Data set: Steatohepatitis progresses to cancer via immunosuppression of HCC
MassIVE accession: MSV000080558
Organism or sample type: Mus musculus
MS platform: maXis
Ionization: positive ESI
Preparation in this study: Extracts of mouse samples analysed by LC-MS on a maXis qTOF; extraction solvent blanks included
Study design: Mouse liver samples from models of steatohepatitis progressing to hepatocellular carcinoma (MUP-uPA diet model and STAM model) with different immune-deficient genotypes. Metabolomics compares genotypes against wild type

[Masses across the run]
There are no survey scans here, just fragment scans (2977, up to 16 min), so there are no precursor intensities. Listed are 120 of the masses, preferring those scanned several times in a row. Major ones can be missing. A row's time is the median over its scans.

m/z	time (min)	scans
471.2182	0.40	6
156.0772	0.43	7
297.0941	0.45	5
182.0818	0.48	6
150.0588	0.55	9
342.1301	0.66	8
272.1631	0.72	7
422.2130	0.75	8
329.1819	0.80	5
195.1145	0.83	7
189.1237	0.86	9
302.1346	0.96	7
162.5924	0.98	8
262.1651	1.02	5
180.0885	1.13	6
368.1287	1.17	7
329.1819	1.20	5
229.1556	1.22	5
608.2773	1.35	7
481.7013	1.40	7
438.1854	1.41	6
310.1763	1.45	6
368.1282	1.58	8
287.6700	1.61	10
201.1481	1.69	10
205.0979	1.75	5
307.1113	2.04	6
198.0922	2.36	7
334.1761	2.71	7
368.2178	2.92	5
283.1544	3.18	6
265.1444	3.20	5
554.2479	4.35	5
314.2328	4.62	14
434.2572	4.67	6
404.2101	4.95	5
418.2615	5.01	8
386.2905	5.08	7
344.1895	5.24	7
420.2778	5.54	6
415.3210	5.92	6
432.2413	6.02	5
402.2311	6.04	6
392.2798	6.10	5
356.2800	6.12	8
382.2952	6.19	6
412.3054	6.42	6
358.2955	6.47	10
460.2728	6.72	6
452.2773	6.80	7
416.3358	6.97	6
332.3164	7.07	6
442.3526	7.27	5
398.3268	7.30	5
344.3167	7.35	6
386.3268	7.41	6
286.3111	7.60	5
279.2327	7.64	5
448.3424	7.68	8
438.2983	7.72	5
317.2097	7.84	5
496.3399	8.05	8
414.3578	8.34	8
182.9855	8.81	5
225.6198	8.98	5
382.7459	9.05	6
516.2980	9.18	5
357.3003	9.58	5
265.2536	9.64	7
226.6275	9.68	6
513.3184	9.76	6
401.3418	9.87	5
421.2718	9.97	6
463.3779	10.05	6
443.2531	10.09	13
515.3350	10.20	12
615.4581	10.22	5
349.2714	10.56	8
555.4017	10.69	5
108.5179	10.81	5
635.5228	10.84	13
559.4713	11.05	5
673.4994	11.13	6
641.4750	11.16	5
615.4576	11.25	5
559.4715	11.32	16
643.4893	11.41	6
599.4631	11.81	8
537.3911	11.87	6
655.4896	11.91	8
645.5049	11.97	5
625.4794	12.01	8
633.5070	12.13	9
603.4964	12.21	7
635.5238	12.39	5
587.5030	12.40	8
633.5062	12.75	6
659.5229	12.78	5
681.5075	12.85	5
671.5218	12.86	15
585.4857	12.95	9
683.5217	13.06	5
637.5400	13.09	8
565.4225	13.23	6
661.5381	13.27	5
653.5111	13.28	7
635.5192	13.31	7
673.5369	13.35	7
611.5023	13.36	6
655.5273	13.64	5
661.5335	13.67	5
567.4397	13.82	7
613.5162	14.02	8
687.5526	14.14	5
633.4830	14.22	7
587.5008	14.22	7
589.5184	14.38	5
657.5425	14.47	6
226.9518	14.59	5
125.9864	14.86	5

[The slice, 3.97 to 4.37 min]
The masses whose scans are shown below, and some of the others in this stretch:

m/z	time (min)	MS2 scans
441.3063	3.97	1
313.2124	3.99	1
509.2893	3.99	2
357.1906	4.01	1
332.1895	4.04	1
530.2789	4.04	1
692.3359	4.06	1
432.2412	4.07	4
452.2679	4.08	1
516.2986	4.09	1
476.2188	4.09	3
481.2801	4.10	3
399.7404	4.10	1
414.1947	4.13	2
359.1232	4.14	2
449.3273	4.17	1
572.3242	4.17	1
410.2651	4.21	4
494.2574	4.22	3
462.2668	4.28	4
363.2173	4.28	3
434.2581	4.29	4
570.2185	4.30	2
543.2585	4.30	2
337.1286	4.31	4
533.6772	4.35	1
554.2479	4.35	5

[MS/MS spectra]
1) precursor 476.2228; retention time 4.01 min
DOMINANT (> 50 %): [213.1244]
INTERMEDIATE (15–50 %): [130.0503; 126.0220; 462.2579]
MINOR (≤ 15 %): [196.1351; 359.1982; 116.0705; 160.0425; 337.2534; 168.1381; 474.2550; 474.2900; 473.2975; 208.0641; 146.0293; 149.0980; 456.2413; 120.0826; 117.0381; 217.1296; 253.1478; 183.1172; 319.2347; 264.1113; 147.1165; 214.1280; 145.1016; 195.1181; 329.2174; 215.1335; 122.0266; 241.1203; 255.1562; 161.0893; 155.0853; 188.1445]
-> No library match. No confident formula. By mass alone: 130.0503 C5H8NO3+, 116.0705 C5H10NO2+.

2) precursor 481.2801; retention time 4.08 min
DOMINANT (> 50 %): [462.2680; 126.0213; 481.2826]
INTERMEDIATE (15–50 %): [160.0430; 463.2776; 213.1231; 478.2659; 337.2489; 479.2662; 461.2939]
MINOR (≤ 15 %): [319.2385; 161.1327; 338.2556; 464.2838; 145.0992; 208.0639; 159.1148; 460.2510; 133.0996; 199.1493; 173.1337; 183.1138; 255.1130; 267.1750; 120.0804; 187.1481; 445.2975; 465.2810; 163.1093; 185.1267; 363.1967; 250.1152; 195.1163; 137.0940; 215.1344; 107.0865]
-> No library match. No confident formula. By mass alone: 173.1337 C13H17+, 161.1327 C12H17+, 120.0804 C8H10N+, 107.0865 C8H11+.

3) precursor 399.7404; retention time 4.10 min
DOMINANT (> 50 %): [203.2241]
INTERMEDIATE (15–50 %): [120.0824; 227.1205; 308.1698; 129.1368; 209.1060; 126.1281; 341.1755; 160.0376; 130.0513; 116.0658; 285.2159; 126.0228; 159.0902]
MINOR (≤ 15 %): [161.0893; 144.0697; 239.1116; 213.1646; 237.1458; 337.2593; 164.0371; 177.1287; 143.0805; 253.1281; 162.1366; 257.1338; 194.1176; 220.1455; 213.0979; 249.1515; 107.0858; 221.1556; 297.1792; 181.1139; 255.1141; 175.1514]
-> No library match. No confident formula. By mass alone: 126.1281 C8H16N+, 107.0858 C8H11+.

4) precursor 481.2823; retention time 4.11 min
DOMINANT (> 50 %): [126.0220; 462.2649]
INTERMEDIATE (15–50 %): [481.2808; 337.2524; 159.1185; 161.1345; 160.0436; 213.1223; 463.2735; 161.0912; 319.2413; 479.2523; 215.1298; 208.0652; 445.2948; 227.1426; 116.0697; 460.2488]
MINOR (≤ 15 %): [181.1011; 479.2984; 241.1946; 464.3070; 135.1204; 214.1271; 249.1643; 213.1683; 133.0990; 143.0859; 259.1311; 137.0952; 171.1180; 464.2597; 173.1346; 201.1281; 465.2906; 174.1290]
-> Ion formula probably C26H42NO5S+. The selected precursor is its M+1 isotope peak. Confidence 0.54.

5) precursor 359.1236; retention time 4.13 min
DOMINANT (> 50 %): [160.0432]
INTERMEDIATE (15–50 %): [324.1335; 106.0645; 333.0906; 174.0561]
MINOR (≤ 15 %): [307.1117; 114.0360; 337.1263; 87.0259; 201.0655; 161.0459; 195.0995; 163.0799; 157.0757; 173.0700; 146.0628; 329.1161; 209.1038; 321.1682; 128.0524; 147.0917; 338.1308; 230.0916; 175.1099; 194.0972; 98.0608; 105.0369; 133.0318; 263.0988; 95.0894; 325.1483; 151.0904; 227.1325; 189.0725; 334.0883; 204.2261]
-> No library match. No confident formula. By mass alone: 157.0757 C10H9N2+, 147.0917 C9H11N2+, 98.0608 C5H8NO+.

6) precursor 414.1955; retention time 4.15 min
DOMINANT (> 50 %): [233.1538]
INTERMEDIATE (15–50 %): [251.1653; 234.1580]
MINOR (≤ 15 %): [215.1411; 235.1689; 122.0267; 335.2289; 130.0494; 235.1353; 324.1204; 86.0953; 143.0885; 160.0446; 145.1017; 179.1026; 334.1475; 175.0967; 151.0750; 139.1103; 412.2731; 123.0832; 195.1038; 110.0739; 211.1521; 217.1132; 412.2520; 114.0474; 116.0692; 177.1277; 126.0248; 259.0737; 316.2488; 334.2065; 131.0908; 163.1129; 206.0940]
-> Ion formula probably C20H32NO6S+. Confidence 0.58. Likely class: Carboxylic acids and derivatives.
Peak assignments:
m/z 334.1475 C18H24NO3S+
m/z 251.1653 C15H23O3+
m/z 235.1689 C15H23O2+
m/z 235.1353 C11H23O3S+
m/z 233.1538 C15H21O2+
m/z 211.1521 C13H23S+
m/z 195.1038 C8H19O3S+
m/z 177.1277 C12H17O+
m/z 175.0967 C8H15O4+
m/z 151.0750 C9H11O2+
m/z 145.1017 C11H13+
m/z 143.0885 C8H15S+
m/z 130.0494 C5H8NO3+
m/z 122.0267 C3H8NO2S+

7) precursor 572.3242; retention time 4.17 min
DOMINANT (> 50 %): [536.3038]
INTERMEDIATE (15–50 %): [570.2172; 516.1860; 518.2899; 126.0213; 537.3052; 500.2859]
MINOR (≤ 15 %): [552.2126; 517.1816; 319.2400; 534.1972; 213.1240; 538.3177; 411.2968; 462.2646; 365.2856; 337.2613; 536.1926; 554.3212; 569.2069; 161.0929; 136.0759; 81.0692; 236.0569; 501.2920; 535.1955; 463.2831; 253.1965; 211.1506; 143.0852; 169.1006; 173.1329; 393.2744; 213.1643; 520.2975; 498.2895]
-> Ion formula probably C29H50NO8S+. Confidence 0.58.
Peak assignments:
m/z 536.3038 C29H46NO6S+ (loss of 2 H2O)
m/z 520.2975 C25H46NO8S+ (loss of C4H4)
m/z 518.2899 C26H46O8S+•
m/z 500.2859 C29H42NO4S+
m/z 498.2895 C26H44NO6S+ (loss of C3H6O2)
m/z 411.2968 C20H43O8+
m/z 253.1965 C19H25+
m/z 236.0569 C11H10NO5+
m/z 213.1643 C16H21+
m/z 211.1506 C13H23S+
m/z 173.1329 C13H17+
m/z 169.1006 C13H13+
m/z 143.0852 C11H11+
m/z 136.0759 C8H10NO+
m/z 126.0213 C2H8NO3S+
m/z 81.0692 C6H9+

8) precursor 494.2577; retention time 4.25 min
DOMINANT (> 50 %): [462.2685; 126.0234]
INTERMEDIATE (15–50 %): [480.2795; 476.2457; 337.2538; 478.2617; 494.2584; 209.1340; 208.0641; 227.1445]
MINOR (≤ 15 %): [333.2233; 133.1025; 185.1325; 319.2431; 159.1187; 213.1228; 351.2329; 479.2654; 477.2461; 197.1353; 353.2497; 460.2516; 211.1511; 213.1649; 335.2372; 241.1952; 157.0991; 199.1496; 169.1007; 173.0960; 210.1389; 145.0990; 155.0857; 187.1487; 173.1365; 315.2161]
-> Ion formula C26H40NO6S+; adduct and structure open.

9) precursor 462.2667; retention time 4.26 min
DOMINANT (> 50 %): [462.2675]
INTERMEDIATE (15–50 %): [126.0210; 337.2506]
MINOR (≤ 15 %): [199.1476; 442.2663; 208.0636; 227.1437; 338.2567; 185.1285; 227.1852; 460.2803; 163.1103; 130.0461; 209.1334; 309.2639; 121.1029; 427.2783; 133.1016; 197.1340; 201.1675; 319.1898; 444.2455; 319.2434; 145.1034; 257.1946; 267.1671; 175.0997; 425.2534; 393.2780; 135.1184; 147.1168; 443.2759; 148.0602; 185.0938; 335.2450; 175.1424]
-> Ion formula probably C26H40NO4S+. A better scan would help confirm this.

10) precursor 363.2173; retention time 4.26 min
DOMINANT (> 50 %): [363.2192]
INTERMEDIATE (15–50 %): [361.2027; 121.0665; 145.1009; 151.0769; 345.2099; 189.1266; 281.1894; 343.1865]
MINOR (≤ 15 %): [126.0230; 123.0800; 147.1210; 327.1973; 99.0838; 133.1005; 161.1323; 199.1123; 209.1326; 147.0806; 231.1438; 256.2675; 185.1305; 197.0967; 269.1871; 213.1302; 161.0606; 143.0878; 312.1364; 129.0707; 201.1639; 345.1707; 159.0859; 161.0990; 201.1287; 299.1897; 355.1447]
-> Ion formula C21H31O5+; adduct and structure open.

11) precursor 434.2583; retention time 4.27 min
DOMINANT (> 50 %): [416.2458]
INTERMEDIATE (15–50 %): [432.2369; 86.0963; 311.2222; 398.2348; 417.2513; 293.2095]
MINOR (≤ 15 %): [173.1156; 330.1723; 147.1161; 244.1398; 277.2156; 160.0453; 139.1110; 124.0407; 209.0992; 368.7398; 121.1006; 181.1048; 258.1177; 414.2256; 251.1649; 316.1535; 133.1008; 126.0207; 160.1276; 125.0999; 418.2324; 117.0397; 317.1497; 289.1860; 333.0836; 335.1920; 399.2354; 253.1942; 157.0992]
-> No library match. No confident formula. By mass alone: 133.1008 C10H13+, 121.1006 C9H13+, 86.0963 C5H12N+.

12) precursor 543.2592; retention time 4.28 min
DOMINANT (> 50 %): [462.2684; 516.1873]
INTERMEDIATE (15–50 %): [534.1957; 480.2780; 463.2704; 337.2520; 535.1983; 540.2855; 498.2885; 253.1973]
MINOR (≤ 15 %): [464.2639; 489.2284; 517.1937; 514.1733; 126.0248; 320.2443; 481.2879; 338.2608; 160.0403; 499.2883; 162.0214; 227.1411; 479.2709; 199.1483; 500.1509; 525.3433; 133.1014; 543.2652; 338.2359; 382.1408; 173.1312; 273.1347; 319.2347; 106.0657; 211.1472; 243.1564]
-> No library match. No confident formula. Mass differences fit 3 H2O to 489.2284. By mass alone: 133.1014 C10H13+, 106.0657 C7H8N+.

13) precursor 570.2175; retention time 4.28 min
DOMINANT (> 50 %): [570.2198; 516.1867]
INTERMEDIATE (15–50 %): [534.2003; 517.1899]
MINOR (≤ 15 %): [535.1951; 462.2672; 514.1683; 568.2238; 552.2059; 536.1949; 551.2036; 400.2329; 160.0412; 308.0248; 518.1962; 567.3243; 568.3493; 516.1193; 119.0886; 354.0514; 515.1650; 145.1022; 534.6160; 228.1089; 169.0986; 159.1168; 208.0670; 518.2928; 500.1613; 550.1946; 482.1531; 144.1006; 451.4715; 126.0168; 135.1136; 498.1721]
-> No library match. No confident formula. Mass differences fit H2O to 552.2059, 3 H2O to 516.1867. By mass alone: 159.1168 C12H15+, 145.1022 C11H13+.

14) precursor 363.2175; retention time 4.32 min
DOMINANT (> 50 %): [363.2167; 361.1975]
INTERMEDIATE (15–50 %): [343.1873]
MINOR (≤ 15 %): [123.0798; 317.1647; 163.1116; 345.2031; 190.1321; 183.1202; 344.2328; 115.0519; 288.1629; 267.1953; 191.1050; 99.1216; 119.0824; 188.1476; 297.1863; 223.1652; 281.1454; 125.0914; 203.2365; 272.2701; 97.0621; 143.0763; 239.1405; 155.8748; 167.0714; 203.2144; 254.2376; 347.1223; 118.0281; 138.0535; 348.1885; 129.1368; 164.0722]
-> Ion formula C21H31O5+; adduct and structure open. A better scan would help confirm this.

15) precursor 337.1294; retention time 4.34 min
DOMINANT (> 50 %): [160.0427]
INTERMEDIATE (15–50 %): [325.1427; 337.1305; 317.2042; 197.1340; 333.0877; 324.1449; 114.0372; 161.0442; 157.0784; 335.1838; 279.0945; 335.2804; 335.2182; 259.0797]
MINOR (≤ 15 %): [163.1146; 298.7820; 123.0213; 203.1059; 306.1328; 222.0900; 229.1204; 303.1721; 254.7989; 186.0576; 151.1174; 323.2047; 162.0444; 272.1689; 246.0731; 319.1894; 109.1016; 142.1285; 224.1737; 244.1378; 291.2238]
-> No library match. No confident formula. By mass alone: 109.1016 C8H13+.

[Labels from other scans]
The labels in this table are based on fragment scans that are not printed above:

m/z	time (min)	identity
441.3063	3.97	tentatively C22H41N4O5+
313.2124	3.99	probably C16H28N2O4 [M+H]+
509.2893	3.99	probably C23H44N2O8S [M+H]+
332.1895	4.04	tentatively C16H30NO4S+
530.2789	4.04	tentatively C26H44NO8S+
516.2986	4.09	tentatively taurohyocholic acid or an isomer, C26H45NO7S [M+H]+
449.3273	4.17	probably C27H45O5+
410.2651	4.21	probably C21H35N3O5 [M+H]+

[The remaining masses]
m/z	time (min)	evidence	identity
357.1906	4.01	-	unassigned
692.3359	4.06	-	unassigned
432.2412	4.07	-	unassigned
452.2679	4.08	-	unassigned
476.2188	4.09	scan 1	unassigned
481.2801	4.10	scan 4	perhaps an isotope peak of C26H42NO5S+
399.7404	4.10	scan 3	unassigned
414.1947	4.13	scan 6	tentatively C20H32NO6S+
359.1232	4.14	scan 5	unassigned
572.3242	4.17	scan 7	tentatively C29H50NO8S+
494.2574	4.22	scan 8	probably C26H40NO6S+
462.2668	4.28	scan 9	tentatively C26H40NO4S+
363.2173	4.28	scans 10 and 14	probably C21H31O5+
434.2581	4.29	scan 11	unassigned
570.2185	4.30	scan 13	unassigned
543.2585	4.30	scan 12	unassigned
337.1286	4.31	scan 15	unassigned
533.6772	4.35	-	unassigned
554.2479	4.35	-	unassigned